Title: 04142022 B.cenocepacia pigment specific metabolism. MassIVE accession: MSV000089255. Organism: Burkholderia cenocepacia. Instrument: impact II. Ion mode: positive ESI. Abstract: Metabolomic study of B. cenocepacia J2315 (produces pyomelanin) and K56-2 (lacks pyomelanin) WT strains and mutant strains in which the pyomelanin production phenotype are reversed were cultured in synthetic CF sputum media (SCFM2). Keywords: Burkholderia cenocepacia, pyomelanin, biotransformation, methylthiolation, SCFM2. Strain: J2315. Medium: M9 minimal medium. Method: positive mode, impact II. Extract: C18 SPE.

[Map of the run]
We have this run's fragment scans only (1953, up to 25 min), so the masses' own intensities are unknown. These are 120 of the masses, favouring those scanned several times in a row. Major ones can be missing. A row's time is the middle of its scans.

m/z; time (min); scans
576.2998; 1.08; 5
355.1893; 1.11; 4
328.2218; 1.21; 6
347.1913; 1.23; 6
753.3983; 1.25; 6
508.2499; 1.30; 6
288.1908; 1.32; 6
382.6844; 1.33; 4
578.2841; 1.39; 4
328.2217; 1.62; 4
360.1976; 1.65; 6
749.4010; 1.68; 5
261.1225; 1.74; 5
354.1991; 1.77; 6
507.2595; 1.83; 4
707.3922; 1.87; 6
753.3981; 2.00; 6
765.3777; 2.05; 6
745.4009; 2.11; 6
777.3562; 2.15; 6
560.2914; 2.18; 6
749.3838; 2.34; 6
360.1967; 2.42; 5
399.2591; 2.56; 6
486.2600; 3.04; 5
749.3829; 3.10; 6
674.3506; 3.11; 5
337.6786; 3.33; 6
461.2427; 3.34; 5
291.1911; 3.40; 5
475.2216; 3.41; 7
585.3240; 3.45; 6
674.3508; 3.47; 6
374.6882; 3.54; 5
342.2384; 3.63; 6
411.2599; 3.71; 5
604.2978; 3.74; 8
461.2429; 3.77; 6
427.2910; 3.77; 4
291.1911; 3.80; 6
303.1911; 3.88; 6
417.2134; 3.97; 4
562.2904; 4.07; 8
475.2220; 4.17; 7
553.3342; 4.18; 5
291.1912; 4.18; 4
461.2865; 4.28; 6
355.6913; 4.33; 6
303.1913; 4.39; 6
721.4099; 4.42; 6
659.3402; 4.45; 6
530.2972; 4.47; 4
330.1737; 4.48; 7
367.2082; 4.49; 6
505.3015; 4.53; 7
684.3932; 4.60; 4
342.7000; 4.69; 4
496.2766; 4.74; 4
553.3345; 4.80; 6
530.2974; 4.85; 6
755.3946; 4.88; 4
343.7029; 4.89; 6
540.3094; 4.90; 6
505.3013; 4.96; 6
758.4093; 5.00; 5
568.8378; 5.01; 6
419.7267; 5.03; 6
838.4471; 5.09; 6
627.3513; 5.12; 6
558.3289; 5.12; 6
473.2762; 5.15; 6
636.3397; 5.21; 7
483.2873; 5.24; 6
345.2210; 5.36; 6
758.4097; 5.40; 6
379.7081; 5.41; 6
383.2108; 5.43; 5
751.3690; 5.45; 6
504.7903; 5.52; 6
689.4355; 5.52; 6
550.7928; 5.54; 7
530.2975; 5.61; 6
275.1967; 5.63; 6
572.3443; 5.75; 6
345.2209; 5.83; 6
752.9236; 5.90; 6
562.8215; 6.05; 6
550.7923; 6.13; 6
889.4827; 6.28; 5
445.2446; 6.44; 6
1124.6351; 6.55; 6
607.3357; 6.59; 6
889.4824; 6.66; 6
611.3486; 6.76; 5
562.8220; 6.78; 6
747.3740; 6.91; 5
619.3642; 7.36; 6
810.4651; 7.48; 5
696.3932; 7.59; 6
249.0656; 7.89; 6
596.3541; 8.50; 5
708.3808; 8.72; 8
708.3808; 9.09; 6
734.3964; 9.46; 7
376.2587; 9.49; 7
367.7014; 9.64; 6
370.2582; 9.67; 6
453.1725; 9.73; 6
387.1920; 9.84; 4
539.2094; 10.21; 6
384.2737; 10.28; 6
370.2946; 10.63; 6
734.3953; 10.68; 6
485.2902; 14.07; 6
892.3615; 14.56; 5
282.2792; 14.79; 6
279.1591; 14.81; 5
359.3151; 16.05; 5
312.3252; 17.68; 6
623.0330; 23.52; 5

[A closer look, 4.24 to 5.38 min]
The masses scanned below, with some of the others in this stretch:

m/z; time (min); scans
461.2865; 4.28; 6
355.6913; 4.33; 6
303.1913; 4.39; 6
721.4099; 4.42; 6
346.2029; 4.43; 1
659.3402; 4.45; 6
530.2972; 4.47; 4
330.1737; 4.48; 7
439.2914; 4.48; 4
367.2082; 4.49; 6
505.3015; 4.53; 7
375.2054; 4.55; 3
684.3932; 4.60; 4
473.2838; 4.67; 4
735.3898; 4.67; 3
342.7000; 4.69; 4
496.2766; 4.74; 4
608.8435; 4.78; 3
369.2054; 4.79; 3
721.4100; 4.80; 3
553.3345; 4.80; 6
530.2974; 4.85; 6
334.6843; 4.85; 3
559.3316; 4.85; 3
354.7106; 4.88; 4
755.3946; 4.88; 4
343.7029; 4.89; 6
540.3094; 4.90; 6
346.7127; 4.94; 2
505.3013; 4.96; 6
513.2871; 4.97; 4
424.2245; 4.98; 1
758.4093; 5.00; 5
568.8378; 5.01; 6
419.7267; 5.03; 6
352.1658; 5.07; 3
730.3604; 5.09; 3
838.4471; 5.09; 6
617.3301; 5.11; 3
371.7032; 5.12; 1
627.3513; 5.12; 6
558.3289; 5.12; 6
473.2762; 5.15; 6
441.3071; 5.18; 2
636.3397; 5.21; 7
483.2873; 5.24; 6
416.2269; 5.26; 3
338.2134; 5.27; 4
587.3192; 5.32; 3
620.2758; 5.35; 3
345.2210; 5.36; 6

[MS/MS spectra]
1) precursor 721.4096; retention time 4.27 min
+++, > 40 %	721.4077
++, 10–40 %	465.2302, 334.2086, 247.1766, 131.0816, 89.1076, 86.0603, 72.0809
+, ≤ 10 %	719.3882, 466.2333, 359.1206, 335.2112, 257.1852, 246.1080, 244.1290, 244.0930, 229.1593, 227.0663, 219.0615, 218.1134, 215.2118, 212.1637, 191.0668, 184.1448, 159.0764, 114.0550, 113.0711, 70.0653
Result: Tentative composition C30H57N8O12+. Estimated probability 0.61.
Assigned peaks: 721.4077: precursor; 465.2302: C17H33N6O9+; 334.2086: C13H28N5O5+; 257.1852: C13H25N2O3+; 247.1766: C10H23N4O3+; 246.1080: C9H16N3O5+; 244.1290: C10H18N3O4+; 229.1593: C16H21O+; 227.0663: C9H11N2O5+; 218.1134: C8H16N3O4+; 215.2118: C12H27N2O+; 212.1637: C12H22NO2+; 184.1448: C9H18N3O+; 159.0764: C6H11N2O3+; 131.0816: C5H11N2O2+; 114.0550: C5H8NO2+; 113.0711: C5H9N2O+; 89.1076: C4H13N2+; 86.0603: C4H8NO+; 72.0809: C4H10N+; 70.0653: C4H8N+

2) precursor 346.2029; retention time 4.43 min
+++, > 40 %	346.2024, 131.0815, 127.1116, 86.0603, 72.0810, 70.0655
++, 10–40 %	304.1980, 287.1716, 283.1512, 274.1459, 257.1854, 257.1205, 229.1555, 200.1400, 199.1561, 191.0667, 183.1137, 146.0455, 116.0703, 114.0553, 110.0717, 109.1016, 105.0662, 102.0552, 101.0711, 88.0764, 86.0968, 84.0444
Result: Low-mass fragments fit 131.0815 C5H11N2O2+, 127.1116 C8H15O+, 116.0703 C5H10NO2+, 114.0553 C5H8NO2+, 109.1016 C8H13+, 105.0662 C3H9N2O2+, 102.0552 C4H8NO2+, 101.0711 C4H9N2O+, 88.0764 C4H10NO+, 86.0968 C5H12N+, 86.0603 C4H8NO+, 84.0444 C4H6NO+, 72.0810 C4H10N+, 70.0655 C4H8N+.

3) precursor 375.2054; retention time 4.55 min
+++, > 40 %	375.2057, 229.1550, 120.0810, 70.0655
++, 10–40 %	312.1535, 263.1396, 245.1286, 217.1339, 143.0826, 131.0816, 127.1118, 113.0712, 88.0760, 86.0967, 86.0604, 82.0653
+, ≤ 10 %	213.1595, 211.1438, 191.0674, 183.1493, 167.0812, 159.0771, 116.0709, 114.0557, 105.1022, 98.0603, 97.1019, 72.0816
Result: Candidate ion formulas, none certain: C16H31N4O4S+ 0.19. Low-mass fragments fit 131.0816 C5H11N2O2+, 127.1118 C8H15O+, 120.0810 C8H10N+, 116.0709 C5H10NO2+, 114.0557 C5H8NO2+, 113.0712 C5H9N2O+, 105.1022 C4H13N2O+, 98.0603 C5H8NO+, 97.1019 C7H13+, 88.0760 C4H10NO+, 86.0967 C5H12N+, 86.0604 C4H8NO+, 82.0653 C5H8N+, 70.0655 C4H8N+.

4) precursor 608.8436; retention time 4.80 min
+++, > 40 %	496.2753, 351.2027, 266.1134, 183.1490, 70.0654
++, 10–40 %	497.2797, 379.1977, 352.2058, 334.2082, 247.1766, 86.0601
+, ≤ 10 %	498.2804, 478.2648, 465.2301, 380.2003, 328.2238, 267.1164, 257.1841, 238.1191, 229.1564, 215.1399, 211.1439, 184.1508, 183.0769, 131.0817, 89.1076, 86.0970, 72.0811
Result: Low-mass fragments fit 131.0817 C5H11N2O2+, 89.1076 C4H13N2+, 86.0601 C4H8NO+, 72.0811 C4H10N+, 70.0654 C4H8N+.

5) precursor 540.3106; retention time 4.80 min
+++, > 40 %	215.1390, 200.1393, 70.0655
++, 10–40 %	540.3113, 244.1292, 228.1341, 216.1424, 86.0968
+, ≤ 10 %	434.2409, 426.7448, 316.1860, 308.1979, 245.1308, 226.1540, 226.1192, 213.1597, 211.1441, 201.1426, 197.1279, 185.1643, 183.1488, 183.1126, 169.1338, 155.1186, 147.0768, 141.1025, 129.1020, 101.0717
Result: Low-mass fragments fit 169.1338 C9H17N2O+, 155.1186 C8H15N2O+, 147.0768 C5H11N2O3+, 141.1025 C7H13N2O+, 86.0968 C5H12N+, 70.0655 C4H8N+.

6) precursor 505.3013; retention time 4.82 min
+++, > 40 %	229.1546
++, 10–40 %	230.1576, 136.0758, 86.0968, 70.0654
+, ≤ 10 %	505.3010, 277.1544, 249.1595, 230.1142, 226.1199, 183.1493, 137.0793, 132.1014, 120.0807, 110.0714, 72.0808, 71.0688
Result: Tentatively CCC(C)C(NC(=O)C1CCCN1C(=O)C(NC(=O)C(N)Cc1ccc(O)cc1)C(C)CC)C(=O)O or a related isomer (C26H40N4O6, [M+H]+). Estimated probability 0.53.
Assigned peaks: 505.3010: precursor; 249.1595: C14H21N2O2+; 230.1142: C9H16N3O4+; 229.1546: C11H21N2O3+; 136.0758: C8H10NO+; 86.0968: C5H12N+; 70.0654: C4H8N+

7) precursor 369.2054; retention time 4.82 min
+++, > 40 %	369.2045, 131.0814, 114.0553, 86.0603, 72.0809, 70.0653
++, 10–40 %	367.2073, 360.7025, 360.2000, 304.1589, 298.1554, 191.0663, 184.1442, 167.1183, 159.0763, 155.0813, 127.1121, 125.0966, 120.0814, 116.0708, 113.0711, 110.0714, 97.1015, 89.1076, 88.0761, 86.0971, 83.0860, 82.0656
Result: Low-mass fragments fit 167.1183 C9H15N2O+, 159.0763 C6H11N2O3+, 131.0814 C5H11N2O2+, 127.1121 C8H15O+, 125.0966 C8H13O+, 120.0814 C8H10N+, 116.0708 C5H10NO2+, 114.0553 C5H8NO2+, 113.0711 C5H9N2O+, 110.0714 C5H8N3+, 97.1015 C7H13+, 89.1076 C4H13N2+, 88.0761 C4H10NO+, 86.0971 C5H12N+, 86.0603 C4H8NO+, 83.0860 C6H11+, 82.0656 C5H8N+, 72.0809 C4H10N+, 70.0653 C4H8N+.

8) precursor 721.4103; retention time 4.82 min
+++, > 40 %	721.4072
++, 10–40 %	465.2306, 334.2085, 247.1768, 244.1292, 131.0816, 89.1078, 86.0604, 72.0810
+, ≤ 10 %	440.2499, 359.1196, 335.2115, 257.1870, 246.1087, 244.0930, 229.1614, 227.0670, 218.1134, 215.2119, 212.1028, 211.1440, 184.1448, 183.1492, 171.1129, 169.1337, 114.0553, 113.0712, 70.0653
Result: Tentative composition C30H57N8O12+. Estimated probability 0.61.
Assigned peaks: 721.4072: precursor; 465.2306: C17H33N6O9+; 334.2085: C13H28N5O5+; 257.1870: C13H25N2O3+; 247.1768: C10H23N4O3+; 244.1292: C10H18N3O4+; 218.1134: C8H16N3O4+; 215.2119: C12H27N2O+; 212.1028: C9H14N3O3+; 211.1440: C11H19N2O2+; 184.1448: C9H18N3O+; 183.1492: C10H19N2O+; 171.1129: C8H15N2O2+; 169.1337: C9H17N2O+; 131.0816: C5H11N2O2+; 114.0553: C5H8NO2+; 113.0712: C5H9N2O+; 89.1078: C4H13N2+; 86.0604: C4H8NO+; 72.0810: C4H10N+; 70.0653: C4H8N+

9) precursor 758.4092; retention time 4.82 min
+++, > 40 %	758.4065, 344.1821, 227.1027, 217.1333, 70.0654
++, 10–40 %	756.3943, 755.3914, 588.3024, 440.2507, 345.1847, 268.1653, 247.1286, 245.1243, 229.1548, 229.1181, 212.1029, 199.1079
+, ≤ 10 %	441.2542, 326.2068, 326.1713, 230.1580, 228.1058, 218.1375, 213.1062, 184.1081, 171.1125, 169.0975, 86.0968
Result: C37H56N7O10+; most likely C37H55N7O10 as [M+H]+. No structure assigned. Estimated probability 0.79.
Assigned peaks: 758.4065: precursor; 588.3024: C29H42N5O8+ loss of C8H14N2O2; 326.2068: C16H28N3O4+; 268.1653: C13H22N3O3+; 245.1243: C9H17N4O4+; 229.1548: C11H21N2O3+; 229.1181: C10H17N2O4+; 227.1027: C10H15N2O4+; 217.1333: C13H17N2O+; 212.1029: C9H14N3O3+; 199.1079: C9H15N2O3+; 184.1081: C8H14N3O2+; 171.1125: C8H15N2O2+; 169.0975: C8H13N2O2+; 86.0968: C5H12N+; 70.0654: C4H8N+

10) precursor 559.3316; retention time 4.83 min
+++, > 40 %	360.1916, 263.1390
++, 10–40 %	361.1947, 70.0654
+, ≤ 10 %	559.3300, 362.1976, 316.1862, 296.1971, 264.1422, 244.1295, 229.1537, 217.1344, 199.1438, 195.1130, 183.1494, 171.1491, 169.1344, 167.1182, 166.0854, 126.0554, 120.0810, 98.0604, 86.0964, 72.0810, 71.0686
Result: Likely CC(C)C(N)C(=O)NC(C(=O)N1CCCC1C(=O)N1CCCC1C(=O)NC(Cc1ccccc1)C(=O)O)C(C)C or a close isomer (C29H43N5O6, [M+H]+). Estimated probability 0.74. Class: Polypeptides. What was isolated is the M+1 isotope of that ion.

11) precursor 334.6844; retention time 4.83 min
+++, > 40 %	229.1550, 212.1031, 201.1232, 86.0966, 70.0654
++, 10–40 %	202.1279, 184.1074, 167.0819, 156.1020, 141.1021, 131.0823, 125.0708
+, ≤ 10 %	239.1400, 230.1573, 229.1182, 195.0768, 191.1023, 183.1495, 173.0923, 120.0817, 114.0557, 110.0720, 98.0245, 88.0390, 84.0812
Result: Low-mass fragments fit 114.0557 C5H8NO2+, 86.0966 C5H12N+, 84.0812 C5H10N+, 70.0654 C4H8N+.

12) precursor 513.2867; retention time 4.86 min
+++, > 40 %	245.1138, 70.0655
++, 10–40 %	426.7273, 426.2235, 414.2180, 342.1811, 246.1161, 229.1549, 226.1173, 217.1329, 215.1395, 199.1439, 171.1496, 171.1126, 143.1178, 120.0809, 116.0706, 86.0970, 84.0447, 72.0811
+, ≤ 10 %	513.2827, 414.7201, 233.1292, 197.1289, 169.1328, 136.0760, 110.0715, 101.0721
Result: Low-mass fragments fit 171.1496 C9H19N2O+, 143.1178 C7H15N2O+, 136.0760 C8H10NO+, 120.0809 C8H10N+, 116.0706 C5H10NO2+, 86.0970 C5H12N+, 84.0447 C4H6NO+, 72.0811 C4H10N+, 70.0655 C4H8N+.

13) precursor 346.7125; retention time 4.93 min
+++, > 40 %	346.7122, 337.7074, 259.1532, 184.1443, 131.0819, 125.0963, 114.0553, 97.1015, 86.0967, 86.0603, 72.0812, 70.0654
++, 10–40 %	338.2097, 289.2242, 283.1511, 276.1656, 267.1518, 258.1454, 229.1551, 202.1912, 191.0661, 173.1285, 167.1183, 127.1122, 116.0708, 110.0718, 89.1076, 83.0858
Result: Low-mass fragments fit 131.0819 C5H11N2O2+, 127.1122 C8H15O+, 125.0963 C8H13O+, 116.0708 C5H10NO2+, 114.0553 C5H8NO2+, 97.1015 C7H13+, 89.1076 C4H13N2+, 86.0967 C5H12N+, 86.0603 C4H8NO+, 83.0858 C6H11+, 72.0812 C4H10N+, 70.0654 C4H8N+.

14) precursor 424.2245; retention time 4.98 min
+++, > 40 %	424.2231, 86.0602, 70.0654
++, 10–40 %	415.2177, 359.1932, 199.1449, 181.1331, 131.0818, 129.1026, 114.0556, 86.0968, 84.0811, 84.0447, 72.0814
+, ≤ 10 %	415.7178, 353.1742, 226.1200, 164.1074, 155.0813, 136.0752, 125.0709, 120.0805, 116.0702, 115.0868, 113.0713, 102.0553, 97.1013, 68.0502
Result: Low-mass fragments fit 164.1074 C10H14NO+, 131.0818 C5H11N2O2+, 129.1026 C6H13N2O+, 125.0709 C6H9N2O+, 120.0805 C8H10N+, 116.0702 C5H10NO2+, 115.0868 C5H11N2O+, 114.0556 C5H8NO2+, 113.0713 C5H9N2O+, 102.0553 C4H8NO2+, 97.1013 C7H13+, 86.0968 C5H12N+, 86.0602 C4H8NO+, 84.0811 C5H10N+, 84.0447 C4H6NO+, 72.0814 C4H10N+, 70.0654 C4H8N+, 68.0502 C4H6N+.

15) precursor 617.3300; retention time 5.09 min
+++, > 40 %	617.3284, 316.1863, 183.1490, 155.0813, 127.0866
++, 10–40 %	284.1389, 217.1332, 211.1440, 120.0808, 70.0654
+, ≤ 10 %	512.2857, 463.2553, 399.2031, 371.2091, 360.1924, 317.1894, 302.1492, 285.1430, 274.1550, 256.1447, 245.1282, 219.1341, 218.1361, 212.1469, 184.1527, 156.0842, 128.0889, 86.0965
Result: C30H45N6O8+; most likely C30H44N6O8 as [M+H]+. No structure assigned. Estimated probability 0.99. Class: Polypeptides.
Structure candidates for C30H44N6O8 [M+H]+, most likely first: CC(C)CC(NC(=O)C1CCCN1C(=O)C(Cc1ccccc1)NC(=O)C1CCCN1C(=O)CN)C(=O)NC(CO)C(=O)O (in silico), p=0.08; CCC(C)C(NC(=O)C1CCCN1C(=O)C(Cc1ccccc1)NC(=O)C1CCCN1C(=O)CN)C(=O)NC(CO)C(=O)O (in silico), p=0.08; none of these, p=0.84
Assigned peaks: 617.3284: precursor; 512.2857: C27H38N5O5+ loss of C3H7NO3; 316.1863: C14H26N3O5+; 302.1492: C16H20N3O3+; 284.1389: C16H18N3O2+; 245.1282: C14H17N2O2+; 219.1341: C9H19N2O4+; 217.1332: C13H17N2O+; 211.1440: C11H19N2O2+; 183.1490: C10H19N2O+; 155.0813: C7H11N2O2+; 127.0866: C6H11N2O+; 120.0808: C8H10N+; 86.0965: C5H12N+; 70.0654: C4H8N+

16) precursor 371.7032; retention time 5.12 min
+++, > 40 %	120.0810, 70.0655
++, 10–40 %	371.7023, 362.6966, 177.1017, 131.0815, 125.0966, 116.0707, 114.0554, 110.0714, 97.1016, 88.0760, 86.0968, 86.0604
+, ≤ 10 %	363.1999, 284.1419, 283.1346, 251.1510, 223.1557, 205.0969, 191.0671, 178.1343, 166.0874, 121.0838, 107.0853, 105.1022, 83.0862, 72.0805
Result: Low-mass fragments fit 131.0815 C5H11N2O2+, 125.0966 C8H13O+, 120.0810 C8H10N+, 116.0707 C5H10NO2+, 114.0554 C5H8NO2+, 110.0714 C5H8N3+, 105.1022 C4H13N2O+, 97.1016 C7H13+, 88.0760 C4H10NO+, 86.0968 C5H12N+, 86.0604 C4H8NO+, 83.0862 C6H11+, 72.0805 C4H10N+, 70.0655 C4H8N+.

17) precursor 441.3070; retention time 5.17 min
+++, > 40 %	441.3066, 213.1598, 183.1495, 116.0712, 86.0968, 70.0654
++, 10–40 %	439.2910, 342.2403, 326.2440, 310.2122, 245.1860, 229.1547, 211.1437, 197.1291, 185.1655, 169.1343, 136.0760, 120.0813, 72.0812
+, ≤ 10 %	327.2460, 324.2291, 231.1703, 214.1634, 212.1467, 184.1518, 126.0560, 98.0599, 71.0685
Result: C22H41N4O5+; most likely C22H40N4O5 as [M+H]+. No structure assigned. Estimated probability 0.99.
Assigned peaks: 441.3066: precursor; 326.2440: C17H32N3O3+ loss of C5H9NO2; 324.2291: C17H30N3O3+ loss of C5H11NO2; 310.2122: C16H28N3O3+ loss of C6H13NO2; 245.1860: C12H25N2O3+ loss of C10H16N2O2; 231.1703: C11H23N2O3+; 229.1547: C11H21N2O3+; 213.1598: C11H21N2O2+; 211.1437: C11H19N2O2+; 197.1291: C10H17N2O2+; 185.1655: C10H21N2O+; 183.1495: C10H19N2O+; 169.1343: C9H17N2O+; 136.0760: C8H10NO+; 126.0560: C6H8NO2+; 120.0813: C8H10N+; 116.0712: C5H10NO2+; 98.0599: C5H8NO+; 86.0968: C5H12N+; 72.0812: C4H10N+; 70.0654: C4H8N+

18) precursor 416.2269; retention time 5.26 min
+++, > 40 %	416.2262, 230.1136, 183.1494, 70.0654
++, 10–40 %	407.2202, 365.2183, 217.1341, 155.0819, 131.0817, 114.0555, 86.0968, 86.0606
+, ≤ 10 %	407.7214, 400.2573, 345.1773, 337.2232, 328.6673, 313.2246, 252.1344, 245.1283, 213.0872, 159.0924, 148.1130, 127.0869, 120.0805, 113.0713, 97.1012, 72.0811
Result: Low-mass fragments fit 155.0819 C7H11N2O2+, 131.0817 C5H11N2O2+, 127.0869 C6H11N2O+, 120.0805 C8H10N+, 114.0555 C5H8NO2+, 113.0713 C5H9N2O+, 97.1012 C7H13+, 86.0968 C5H12N+, 86.0606 C4H8NO+, 72.0811 C4H10N+, 70.0654 C4H8N+.

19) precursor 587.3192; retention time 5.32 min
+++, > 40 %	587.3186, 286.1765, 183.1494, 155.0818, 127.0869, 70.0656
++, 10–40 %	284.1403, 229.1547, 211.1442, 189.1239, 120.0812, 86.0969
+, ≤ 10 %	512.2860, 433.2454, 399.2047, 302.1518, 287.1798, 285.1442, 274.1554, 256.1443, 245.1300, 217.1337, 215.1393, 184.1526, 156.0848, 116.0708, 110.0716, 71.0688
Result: C29H43N6O7+; most likely C29H42N6O7 as [M+H]+. No structure assigned. Estimated probability 0.98. Class: Polypeptides.
Structure candidates for C29H42N6O7 [M+H]+, most likely first: CC(C)CC(NC(=O)C1CCCN1C(=O)C(Cc1ccccc1)NC(=O)C1CCCN1C(=O)CN)C(=O)NCC(=O)O (in silico), p=0.18; none of these, p=0.82
Assigned peaks: 587.3186: precursor; 512.2860: C27H38N5O5+ loss of C2H5NO2; 433.2454: C22H33N4O5+ loss of C7H10N2O2; 286.1765: C13H24N3O4+; 284.1403: C16H18N3O2+; 256.1443: C15H18N3O+; 229.1547: C11H21N2O3+; 217.1337: C13H17N2O+; 215.1393: C10H19N2O3+; 211.1442: C11H19N2O2+; 189.1239: C8H17N2O3+; 183.1494: C10H19N2O+; 155.0818: C7H11N2O2+; 127.0869: C6H11N2O+; 120.0812: C8H10N+; 116.0708: C5H10NO2+; 86.0969: C5H12N+; 70.0656: C4H8N+

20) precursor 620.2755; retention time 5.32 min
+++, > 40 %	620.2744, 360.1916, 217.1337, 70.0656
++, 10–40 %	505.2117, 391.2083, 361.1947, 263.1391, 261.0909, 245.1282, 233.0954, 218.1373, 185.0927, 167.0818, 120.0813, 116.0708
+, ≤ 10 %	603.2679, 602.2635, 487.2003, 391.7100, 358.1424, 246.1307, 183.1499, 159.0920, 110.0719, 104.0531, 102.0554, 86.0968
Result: C29H42N5O8S+; most likely C29H41N5O8S as [M+H]+. No structure assigned. Estimated probability 0.99. Class: Polypeptides.
Structure candidates for C29H41N5O8S [M+H]+, most likely first: CSCCC(NC(=O)C(N)CCC(=O)O)C(=O)N1CCCC1C(=O)NC(Cc1ccccc1)C(=O)N1CCCC1C(=O)O (in silico), p=0.22; none of these, p=0.78
Assigned peaks: 620.2744: precursor; 602.2635: C29H40N5O7S+ loss of H2O; 505.2117: C24H33N4O6S+ loss of C5H9NO2; 487.2003: C24H31N4O5S+ loss of C5H11NO3; 358.1424: C15H24N3O5S+; 263.1391: C14H19N2O3+; 245.1282: C14H17N2O2+; 217.1337: C13H17N2O+; 185.0927: C8H13N2O3+; 183.1499: C10H19N2O+; 167.0818: C8H11N2O2+; 120.0813: C8H10N+; 116.0708: C5H10NO2+; 110.0719: C5H8N3+; 104.0531: C4H10NS+; 102.0554: C4H8NO2+; 70.0656: C4H8N+

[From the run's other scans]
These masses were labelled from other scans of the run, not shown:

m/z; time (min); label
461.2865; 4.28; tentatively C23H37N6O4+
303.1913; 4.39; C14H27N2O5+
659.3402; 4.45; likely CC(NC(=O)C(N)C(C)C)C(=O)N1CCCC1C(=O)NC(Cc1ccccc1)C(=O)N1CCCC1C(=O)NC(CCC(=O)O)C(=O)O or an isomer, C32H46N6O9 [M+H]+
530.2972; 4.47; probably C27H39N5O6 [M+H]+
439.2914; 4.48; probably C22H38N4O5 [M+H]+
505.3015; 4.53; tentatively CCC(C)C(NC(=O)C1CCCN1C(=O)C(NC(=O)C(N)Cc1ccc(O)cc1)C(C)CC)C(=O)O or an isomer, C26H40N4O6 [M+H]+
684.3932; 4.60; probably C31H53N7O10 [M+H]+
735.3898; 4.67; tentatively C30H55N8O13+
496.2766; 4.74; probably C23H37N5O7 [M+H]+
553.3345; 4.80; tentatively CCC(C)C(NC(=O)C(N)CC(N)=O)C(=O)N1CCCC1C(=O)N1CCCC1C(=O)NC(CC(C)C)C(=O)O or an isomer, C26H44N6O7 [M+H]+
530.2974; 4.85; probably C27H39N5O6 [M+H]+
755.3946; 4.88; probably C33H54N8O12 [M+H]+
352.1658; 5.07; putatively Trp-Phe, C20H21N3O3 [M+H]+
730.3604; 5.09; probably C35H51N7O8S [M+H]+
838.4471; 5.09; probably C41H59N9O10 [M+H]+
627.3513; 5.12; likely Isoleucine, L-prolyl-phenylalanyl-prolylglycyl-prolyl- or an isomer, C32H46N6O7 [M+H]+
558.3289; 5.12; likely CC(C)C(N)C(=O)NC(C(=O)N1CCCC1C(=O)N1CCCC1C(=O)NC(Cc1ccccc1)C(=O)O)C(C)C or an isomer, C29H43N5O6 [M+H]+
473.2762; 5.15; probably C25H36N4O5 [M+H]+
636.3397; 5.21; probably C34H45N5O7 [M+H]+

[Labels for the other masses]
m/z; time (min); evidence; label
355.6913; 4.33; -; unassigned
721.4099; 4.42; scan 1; tentatively C30H57N8O12+
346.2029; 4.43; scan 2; unassigned
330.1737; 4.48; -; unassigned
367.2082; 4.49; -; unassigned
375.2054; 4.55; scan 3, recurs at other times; unassigned (perhaps background, or a peak's tail)
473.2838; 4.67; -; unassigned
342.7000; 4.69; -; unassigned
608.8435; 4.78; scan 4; unassigned
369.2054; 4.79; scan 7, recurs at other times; unassigned (perhaps background, or a peak's tail)
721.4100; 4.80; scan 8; tentatively C30H57N8O12+
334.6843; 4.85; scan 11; unassigned
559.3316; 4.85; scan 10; perhaps an isotope peak of C29H44N5O6+
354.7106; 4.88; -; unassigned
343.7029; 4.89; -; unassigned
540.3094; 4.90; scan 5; unassigned
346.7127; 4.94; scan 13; unassigned
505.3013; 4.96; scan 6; tentatively CCC(C)C(NC(=O)C1CCCN1C(=O)C(NC(=O)C(N)Cc1ccc(O)cc1)C(C)CC)C(=O)O or an isomer, C26H40N4O6 [M+H]+
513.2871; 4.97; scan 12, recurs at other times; unassigned (perhaps background, or a peak's tail)
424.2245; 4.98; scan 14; unassigned
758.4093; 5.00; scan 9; probably C37H55N7O10 [M+H]+
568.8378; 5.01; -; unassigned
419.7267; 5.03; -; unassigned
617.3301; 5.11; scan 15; probably C30H44N6O8 [M+H]+
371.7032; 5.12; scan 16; unassigned
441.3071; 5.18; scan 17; probably C22H40N4O5 [M+H]+
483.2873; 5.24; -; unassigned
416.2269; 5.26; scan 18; unassigned
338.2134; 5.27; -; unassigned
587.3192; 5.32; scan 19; probably C29H42N6O7 [M+H]+
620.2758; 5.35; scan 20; probably C29H41N5O8S [M+H]+
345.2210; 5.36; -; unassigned